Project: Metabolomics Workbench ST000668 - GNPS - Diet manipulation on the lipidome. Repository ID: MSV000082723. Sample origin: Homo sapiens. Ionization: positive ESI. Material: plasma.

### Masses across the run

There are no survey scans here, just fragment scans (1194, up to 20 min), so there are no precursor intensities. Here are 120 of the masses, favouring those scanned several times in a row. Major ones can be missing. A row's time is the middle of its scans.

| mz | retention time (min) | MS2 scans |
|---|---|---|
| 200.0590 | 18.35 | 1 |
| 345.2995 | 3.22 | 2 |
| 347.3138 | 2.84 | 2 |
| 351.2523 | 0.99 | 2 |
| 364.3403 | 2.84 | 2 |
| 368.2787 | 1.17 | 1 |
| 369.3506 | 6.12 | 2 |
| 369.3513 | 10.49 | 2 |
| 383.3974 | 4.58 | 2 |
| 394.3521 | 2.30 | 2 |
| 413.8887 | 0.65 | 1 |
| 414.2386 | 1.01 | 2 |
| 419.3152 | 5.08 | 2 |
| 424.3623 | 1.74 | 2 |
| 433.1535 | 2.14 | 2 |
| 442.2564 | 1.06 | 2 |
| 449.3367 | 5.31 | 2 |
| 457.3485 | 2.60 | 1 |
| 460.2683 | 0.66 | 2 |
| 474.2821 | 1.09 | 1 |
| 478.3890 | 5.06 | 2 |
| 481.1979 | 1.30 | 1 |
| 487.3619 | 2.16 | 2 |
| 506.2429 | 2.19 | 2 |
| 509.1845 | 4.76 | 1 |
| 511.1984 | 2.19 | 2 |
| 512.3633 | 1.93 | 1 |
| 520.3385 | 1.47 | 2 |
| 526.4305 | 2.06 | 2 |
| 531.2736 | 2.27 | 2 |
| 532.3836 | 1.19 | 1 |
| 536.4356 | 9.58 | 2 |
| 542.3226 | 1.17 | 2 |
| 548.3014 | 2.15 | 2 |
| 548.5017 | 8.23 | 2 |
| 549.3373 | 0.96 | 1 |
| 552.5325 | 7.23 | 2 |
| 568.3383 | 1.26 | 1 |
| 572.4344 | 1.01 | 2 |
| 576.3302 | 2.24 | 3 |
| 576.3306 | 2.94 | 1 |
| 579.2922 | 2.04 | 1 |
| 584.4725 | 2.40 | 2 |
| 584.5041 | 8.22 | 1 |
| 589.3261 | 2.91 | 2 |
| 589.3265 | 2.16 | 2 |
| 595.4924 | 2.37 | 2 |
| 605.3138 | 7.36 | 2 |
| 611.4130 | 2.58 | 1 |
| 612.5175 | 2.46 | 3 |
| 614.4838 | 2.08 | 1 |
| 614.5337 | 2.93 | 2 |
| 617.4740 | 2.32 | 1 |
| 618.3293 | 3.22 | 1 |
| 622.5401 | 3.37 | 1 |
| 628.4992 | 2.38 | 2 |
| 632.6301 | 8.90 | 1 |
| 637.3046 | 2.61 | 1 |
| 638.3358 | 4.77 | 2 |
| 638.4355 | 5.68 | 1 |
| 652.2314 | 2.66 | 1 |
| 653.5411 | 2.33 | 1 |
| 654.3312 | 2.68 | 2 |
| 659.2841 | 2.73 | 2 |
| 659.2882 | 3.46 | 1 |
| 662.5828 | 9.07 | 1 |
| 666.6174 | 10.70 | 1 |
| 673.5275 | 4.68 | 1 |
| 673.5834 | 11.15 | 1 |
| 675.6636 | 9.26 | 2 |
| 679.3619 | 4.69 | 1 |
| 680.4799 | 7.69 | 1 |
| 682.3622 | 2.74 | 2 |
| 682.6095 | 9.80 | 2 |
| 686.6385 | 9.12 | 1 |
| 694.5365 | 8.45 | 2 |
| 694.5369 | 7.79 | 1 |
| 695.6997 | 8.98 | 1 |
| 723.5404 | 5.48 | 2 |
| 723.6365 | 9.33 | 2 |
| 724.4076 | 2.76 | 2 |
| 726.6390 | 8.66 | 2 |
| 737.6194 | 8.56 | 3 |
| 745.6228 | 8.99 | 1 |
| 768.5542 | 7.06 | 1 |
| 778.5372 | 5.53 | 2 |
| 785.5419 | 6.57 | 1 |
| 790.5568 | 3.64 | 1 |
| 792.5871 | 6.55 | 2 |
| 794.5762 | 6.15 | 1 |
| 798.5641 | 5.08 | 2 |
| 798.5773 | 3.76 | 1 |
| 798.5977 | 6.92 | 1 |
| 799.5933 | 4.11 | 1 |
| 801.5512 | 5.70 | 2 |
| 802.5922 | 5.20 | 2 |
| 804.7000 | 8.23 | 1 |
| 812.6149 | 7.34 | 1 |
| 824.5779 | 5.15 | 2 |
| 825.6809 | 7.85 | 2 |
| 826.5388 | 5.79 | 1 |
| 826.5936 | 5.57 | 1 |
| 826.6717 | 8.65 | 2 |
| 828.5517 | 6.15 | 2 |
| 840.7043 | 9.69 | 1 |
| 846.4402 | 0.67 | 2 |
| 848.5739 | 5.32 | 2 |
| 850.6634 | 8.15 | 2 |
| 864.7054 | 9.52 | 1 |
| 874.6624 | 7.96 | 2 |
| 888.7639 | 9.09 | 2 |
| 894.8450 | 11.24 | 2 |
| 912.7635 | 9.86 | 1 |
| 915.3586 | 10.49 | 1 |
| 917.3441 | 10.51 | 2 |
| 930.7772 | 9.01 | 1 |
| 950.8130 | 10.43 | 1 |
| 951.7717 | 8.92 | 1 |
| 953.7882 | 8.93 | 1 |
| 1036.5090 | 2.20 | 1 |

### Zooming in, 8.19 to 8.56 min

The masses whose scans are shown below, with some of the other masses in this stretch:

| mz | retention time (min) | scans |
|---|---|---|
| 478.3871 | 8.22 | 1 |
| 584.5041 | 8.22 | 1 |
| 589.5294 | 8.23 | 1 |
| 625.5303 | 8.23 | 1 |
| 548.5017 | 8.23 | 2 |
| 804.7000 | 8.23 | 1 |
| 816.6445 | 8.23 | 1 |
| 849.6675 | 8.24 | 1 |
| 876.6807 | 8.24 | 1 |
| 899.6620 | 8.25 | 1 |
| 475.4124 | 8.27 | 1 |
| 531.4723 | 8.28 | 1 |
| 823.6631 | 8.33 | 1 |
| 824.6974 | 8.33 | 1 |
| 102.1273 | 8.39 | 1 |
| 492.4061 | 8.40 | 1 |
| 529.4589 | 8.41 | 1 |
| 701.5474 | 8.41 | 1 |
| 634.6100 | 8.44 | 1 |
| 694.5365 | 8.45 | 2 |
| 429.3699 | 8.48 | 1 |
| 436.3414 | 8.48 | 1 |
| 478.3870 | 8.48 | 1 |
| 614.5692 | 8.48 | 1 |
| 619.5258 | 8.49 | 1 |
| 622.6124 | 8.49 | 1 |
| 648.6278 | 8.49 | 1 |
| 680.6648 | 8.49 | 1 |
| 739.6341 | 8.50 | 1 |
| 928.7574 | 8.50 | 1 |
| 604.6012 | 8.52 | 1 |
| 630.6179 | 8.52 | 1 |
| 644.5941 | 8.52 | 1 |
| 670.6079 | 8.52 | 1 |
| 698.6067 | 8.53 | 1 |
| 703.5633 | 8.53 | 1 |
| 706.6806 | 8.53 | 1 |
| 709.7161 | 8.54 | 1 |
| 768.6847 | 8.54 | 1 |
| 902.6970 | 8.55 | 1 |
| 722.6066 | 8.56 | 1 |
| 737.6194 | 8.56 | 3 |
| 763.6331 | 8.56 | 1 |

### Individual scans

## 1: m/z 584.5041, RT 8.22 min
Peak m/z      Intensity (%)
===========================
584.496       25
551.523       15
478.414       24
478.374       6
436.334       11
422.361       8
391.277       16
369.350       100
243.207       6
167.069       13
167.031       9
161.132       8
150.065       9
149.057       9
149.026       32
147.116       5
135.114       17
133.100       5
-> Ion formula probably C38H66NO3+.
Peaks: 584.496 C38H66NO3+ (precursor) | 478.414 C34H54O+• | 422.361 C26H48NO3+ loss of C12H18 | 369.350 C27H45+ | 167.069 C9H11O3+ | 161.132 C12H17+ | 147.116 C11H15+

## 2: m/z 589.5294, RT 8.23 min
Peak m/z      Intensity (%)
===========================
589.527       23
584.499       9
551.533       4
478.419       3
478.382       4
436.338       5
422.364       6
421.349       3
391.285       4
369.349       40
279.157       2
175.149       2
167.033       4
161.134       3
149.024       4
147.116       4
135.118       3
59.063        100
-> Ion formula C37H69N2O3+; adduct and structure open. Another ion of the same compound would help confirm this. Much of the strong signal is not assigned to this ion.

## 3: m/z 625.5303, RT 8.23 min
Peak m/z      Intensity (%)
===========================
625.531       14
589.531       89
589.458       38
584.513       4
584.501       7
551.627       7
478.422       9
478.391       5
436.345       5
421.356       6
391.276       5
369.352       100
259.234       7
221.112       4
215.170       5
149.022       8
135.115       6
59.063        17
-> Ion formula probably C40H69N2O3+. Another ion of the same compound would help confirm this.

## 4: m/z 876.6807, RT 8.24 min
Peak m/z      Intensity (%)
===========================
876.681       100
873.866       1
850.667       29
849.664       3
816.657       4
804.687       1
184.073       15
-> ether phosphatidylcholine; PC O-44:6; C52H94NO7P; [M+H]+.
Peaks: 876.681 C52H95NO7P+ (precursor) | 850.667 C50H93NO7P+ loss of C2H2 | 816.657 C50H91NO5P+ loss of C2H4O2 | 184.073 C5H15NO4P+

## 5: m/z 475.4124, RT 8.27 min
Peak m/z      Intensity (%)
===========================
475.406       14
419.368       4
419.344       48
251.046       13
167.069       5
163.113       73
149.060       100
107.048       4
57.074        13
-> Tentatively octadecyl 3-(3-tert-butyl-4-hydroxyphenyl)propanoate, CCCCCCCCCCCCCCCCCCOC(=O)CCc1ccc(O)c(C(C)(C)C)c1 or a related isomer (C31H54O3, [M+H]+). Likely class: Fatty Acyls.
Peaks: 167.069 C9H11O3+ | 163.113 C11H15O+ | 149.060 C9H9O2+ | 107.048 C7H7O+

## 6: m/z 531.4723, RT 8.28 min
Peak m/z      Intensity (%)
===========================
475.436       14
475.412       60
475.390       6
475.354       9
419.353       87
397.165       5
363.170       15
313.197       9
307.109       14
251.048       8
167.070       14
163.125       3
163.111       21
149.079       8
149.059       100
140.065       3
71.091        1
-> Likely Irganox 1076, CCCCCCCCCCCCCCCCCCOC(=O)CCc1cc(C(C)(C)C)c(O)c(C(C)(C)C)c1 or a close isomer (C35H62O3, [M+H]+). Likely class: Fatty Acyls.
Peaks: 475.412 C31H55O3+ loss of C4H8 | 419.353 C27H47O3+ loss of C8H16 | 167.070 C9H11O3+ | 163.111 C11H15O+ | 149.059 C9H9O2+

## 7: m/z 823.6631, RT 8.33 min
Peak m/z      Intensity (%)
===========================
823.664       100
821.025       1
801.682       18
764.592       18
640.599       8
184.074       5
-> Ion C46H93N2NaO6P+, likely [M+Na]+ of C46H93N2O6P; structure open.
Peaks: 823.664 C46H93N2NaO6P+ (precursor) | 764.592 C43H84NNaO6P+ loss of C3H9N

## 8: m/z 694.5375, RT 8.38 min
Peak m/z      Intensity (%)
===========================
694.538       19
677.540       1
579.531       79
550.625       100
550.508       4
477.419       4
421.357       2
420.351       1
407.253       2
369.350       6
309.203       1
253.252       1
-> Ion formula C37H77NO8P+; adduct and structure open. Much of the strong signal is not assigned to this ion.

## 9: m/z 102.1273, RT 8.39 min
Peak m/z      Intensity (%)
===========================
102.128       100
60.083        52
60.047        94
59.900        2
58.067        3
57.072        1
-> Ion formula probably C6H16N+. Much of the strong signal is not assigned to this ion.

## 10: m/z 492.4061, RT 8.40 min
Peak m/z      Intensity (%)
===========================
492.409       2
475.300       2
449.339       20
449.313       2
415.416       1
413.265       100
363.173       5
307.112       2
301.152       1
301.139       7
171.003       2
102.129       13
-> Ion formula probably C30H54NO4+. This scan alone may not settle the call. Much of the strong signal is not assigned to this ion.

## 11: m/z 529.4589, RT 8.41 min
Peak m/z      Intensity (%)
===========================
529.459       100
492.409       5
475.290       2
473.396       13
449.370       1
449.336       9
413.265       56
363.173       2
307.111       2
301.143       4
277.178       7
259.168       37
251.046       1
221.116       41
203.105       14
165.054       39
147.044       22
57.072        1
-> Ion formula C35H61O3+; adduct and structure open.
Peaks: 529.459 C35H61O3+ (precursor) | 473.396 C31H53O3+ loss of C4H8 | 277.178 C17H25O3+ | 259.168 C17H23O2+ | 221.116 C13H17O3+ | 203.105 C13H15O2+ | 165.054 C9H9O3+ | 147.044 C9H7O2+

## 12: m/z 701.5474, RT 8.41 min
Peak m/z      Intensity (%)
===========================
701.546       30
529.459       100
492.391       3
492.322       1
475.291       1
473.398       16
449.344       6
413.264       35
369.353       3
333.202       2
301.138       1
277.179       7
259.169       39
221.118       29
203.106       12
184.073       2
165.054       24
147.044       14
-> Ion formula probably C45H74NaO4+. Another ion of the same compound would help confirm this.
Peaks: 701.546 C45H74NaO4+ (precursor) | 413.264 C24H38NaO4+ | 277.179 C17H25O3+ | 259.169 C17H23O2+ | 221.118 C13H17O3+ | 203.106 C13H15O2+ | 165.054 C9H9O3+ | 147.044 C9H7O2+

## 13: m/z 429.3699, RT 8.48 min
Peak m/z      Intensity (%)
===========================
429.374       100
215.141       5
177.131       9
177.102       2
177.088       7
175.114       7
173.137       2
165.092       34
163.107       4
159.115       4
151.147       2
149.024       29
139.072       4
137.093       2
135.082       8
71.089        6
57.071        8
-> Ion formula probably C29H49O2+. This scan alone may not settle the call.

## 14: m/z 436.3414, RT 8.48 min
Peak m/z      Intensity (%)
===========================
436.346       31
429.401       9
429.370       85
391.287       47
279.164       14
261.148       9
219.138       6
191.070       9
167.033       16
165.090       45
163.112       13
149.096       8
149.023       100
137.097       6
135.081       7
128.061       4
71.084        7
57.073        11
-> Ion formula probably C26H46NO4+.
Peaks: 436.346 C26H46NO4+ (precursor) | 219.138 C14H19O2+ | 191.070 C11H11O3+ | 167.033 C8H7O4+ | 165.090 C10H13O2+ | 163.112 C11H15O+ | 149.096 C10H13O+ | 149.023 C8H5O3+ | 137.097 C9H13O+ | 135.081 C9H11O+

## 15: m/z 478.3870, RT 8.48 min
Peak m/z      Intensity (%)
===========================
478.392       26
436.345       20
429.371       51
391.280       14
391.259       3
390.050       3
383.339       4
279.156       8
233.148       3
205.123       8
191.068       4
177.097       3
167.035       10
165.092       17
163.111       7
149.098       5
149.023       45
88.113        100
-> Ion formula C29H52NO4+; adduct and structure open. This scan alone may not settle the call.
Peaks: 478.392 C29H52NO4+ (precursor) | 205.123 C13H17O2+ | 165.092 C10H13O2+ | 163.111 C11H15O+ | 149.023 C8H5O3+ | 88.113 C5H14N+

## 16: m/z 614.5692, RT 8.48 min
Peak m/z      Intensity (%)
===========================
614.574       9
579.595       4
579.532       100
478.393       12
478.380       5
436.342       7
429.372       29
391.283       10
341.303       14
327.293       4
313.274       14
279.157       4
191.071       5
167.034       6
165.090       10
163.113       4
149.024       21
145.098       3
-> Ion formula probably C37H76NO5+.
Peaks: 614.574 C37H76NO5+ (precursor) | 579.532 C37H71O4+ loss of H2O + NH3 | 341.303 C21H41O3+ | 313.274 C19H37O3+ | 165.090 C10H13O2+

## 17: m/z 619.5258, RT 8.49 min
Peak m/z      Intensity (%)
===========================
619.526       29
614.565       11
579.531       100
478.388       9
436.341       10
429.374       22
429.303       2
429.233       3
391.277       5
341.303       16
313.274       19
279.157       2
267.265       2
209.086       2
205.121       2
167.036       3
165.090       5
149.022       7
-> Ion formula probably C37H72NaO5+.
Peaks: 619.526 C37H72NaO5+ (precursor) | 341.303 C21H41O3+ | 313.274 C19H37O3+ | 165.090 C10H13O2+

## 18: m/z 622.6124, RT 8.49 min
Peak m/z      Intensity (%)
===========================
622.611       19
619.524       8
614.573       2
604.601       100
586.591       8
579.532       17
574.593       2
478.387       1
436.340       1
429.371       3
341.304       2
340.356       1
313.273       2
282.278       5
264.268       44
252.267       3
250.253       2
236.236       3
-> Fragments are those of a ceramide. Mass fits Cer 18:1;O2/22:0, C40H79NO3, as [M+H]+.
Peaks: 622.611 C40H80NO3+ (precursor) | 604.601 C40H78NO2+ loss of H2O | 586.591 C40H76NO+ loss of 2 H2O | 282.278 C18H36NO+ | 264.268 C18H34N+

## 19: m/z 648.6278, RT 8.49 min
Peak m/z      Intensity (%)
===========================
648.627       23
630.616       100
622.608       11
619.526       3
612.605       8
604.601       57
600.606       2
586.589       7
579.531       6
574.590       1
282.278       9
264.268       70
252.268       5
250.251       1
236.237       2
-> Level 3: Cer 18:1;O2/24:1 | C42H81NO3 | [M+H]+.
Peaks: 648.627 C42H82NO3+ (precursor) | 630.616 C42H80NO2+ loss of H2O | 622.608 C40H80NO3+ loss of C2H2 | 612.605 C42H78NO+ loss of 2 H2O | 604.601 C40H78NO2+ loss of C2H4O | 586.589 C40H76NO+ loss of C2H6O2 | 282.278 C18H36NO+ | 264.268 C18H34N+ | 252.268 C17H34N+

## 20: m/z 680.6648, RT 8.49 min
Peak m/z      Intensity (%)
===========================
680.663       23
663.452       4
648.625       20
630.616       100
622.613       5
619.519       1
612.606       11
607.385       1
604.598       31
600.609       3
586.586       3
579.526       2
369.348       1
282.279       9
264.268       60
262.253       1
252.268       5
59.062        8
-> Likely inorganic or metal-containing ion. This scan alone may not settle the call.

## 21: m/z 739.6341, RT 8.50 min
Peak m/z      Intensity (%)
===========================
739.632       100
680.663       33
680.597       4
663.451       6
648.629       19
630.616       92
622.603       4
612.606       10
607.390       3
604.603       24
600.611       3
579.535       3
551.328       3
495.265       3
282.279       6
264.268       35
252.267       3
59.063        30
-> Ion formula probably C47H83N2O4+. Another ion of the same compound would help confirm this.
Peaks: 739.632 C47H83N2O4+ (precursor) | 680.597 C45H78NO3+ loss of C2H5NO | 630.616 C42H80NO2+ loss of C5H3NO2 | 612.606 C42H78NO+ loss of C5H5NO3 | 604.603 C40H78NO2+ loss of C7H5NO2 | 282.279 C18H36NO+ | 264.268 C18H34N+

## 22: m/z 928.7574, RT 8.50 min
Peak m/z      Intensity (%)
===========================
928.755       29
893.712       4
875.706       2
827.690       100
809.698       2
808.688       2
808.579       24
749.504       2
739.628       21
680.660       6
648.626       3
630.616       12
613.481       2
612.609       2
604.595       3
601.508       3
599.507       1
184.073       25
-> Ion formula probably C57H102NO8+. The call may need more than this one scan.
Peaks: 928.755 C57H102NO8+ (precursor) | 827.690 C56H91O4+ | 630.616 C42H80NO2+

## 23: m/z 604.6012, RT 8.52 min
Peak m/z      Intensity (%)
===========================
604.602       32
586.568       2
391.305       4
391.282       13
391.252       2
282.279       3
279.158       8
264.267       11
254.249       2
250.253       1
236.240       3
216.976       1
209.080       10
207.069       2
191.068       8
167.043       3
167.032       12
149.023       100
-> Ion formula probably C40H78NO2+. Much of the strong signal is not assigned to this ion.

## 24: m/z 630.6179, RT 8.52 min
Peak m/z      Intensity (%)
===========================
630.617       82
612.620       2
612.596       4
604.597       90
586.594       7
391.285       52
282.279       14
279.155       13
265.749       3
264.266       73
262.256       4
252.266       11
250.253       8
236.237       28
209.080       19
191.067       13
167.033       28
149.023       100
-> Ion formula probably C42H80NO2+. This scan alone may not settle the call. Much of the strong signal is not assigned to this ion.

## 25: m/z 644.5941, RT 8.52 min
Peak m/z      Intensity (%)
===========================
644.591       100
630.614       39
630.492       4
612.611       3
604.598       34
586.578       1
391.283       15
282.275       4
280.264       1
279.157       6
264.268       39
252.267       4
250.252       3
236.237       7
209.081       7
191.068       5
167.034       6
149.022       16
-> Appears at about the same time as scan 18, and the two masses fit one molecule, C40H79NO3, as [M+H]+ there and [M+Na]+ here. So this ion is probably C40H79NNaO3+.

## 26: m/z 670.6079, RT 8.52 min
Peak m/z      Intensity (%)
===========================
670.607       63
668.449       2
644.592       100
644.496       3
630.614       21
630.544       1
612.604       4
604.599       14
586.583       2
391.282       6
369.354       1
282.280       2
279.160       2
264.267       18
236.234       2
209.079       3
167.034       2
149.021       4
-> Appears at about the same time as scan 19, and the two masses fit one molecule, C42H81NO3, as [M+H]+ there and [M+Na]+ here. A weak lead: Cer 42:2;O2, C42H81NO3, [M+Na]+. Another ion of the same compound would help confirm this.

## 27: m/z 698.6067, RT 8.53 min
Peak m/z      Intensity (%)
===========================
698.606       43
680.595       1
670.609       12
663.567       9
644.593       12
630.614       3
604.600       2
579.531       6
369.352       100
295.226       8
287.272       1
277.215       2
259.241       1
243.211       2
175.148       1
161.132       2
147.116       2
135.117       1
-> Ion C45H80NO4+, likely [M+NH4]+ of C45H76O4; structure open.
Peaks: 698.606 C45H80NO4+ (precursor) | 670.609 C44H80NO3+ loss of CO | 663.567 C45H75O3+ loss of H2O + NH3 | 644.593 C42H78NO3+ loss of C3H2O | 579.531 C37H71O4+ loss of C8H9N | 369.352 C27H45+ | 295.226 C18H31O3+

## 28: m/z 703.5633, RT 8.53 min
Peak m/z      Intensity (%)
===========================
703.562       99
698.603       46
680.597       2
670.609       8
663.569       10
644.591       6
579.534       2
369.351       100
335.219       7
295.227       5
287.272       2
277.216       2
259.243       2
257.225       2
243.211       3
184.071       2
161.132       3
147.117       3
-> Elutes with scan 27, and the two masses fit one molecule, C45H76O4, as [M+NH4]+ there and [M+Na]+ here. So this ion is probably C45H76NaO4+.
Peaks: 703.562 C45H76NaO4+ (precursor) | 369.351 C27H45+ | 295.227 C18H31O3+

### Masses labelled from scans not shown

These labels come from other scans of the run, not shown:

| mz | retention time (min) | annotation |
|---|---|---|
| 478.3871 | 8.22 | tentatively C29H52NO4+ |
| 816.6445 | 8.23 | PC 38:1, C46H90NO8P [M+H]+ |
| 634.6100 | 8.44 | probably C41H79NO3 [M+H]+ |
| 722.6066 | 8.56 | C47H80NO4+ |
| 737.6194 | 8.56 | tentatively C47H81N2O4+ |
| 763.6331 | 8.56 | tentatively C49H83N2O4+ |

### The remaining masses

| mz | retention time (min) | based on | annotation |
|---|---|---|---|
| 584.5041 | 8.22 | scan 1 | tentatively C38H66NO3+ |
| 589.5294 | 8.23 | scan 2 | probably C37H69N2O3+ (the spectrum may be mixed) |
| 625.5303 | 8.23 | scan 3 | tentatively C40H69N2O3+ |
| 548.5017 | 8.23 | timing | probably [M+NH4]+ of the molecule that gives 531.4723 (likely Irganox 1076 or an isomer), usually a lab contaminant |
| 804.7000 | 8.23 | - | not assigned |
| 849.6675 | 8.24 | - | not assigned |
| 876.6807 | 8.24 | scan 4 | PC O-44:6, C52H94NO7P [M+H]+ |
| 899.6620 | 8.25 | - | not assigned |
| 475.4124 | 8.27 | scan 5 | tentatively octadecyl 3-(3-tert-butyl-4-hydroxyphenyl)propanoate or an isomer, C31H54O3 [M+H]+, usually a lab contaminant |
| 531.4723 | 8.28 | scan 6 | likely Irganox 1076 or an isomer, C35H62O3 [M+H]+, usually a lab contaminant |
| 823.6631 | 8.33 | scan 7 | probably C46H93N2O6P [M+Na]+ |
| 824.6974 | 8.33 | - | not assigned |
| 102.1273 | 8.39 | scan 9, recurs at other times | tentatively C6H16N+ (the spectrum may be mixed) (perhaps background, or a peak's tail) |
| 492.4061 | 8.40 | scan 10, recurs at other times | tentatively C30H54NO4+ (the spectrum may be mixed) (perhaps background, or a peak's tail) |
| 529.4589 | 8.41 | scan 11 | C35H61O3+ |
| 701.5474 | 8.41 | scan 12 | tentatively C45H74NaO4+ |
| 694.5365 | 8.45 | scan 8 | probably C37H77NO8P+ (the spectrum may be mixed) |
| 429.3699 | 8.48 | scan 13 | tentatively C29H49O2+ |
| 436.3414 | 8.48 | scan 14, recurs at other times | tentatively C26H46NO4+ (perhaps background, or a peak's tail) |
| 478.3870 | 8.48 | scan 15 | probably C29H52NO4+ |
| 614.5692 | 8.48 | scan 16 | tentatively C37H76NO5+ |
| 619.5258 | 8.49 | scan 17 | tentatively C37H72NaO5+ |
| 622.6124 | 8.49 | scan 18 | Cer 18:1;O2/22:0, C40H79NO3 [M+H]+ |
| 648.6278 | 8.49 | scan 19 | Cer 18:1;O2/24:1, C42H81NO3 [M+H]+ |
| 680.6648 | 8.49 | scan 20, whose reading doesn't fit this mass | not assigned |
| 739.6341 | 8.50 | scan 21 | tentatively C47H83N2O4+ |
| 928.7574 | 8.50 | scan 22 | tentatively C57H102NO8+ |
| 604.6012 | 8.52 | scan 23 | tentatively C40H78NO2+ (the spectrum may be mixed) |
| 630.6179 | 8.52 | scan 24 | tentatively C42H80NO2+ (the spectrum may be mixed) |
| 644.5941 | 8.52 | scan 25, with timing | probably [M+Na]+ of the molecule that gives 622.6124 (Cer 18:1;O2/22:0) |
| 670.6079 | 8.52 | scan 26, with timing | probably [M+Na]+ of the molecule that gives 648.6278 (Cer 18:1;O2/24:1) |
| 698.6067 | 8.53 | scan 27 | probably C45H76O4 [M+NH4]+ |
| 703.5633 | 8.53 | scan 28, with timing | probably [M+Na]+ of the molecule that gives 698.6067 (C45H76O4) |
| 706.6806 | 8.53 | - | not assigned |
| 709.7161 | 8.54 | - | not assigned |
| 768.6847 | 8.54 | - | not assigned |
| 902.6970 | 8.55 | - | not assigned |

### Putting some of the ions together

- At 8.28 min, 2 masses probably come from one molecule, likely Irganox 1076 or an isomer (C35H62O3), usually a lab contaminant: 531.4723 [M+H]+ and 548.5017 [M+NH4]+.
- At 8.49 min, 2 masses probably come from one molecule, Cer 18:1;O2/22:0 (C40H79NO3): 622.6124 [M+H]+ and 644.5941 [M+Na]+.
- At 8.49 min, 2 masses probably come from one molecule, Cer 18:1;O2/24:1 (C42H81NO3): 648.6278 [M+H]+ and 670.6079 [M+Na]+.
- At 8.53 min, 2 masses probably come from one molecule, C45H76O4: 698.6067 [M+NH4]+ and 703.5633 [M+Na]+.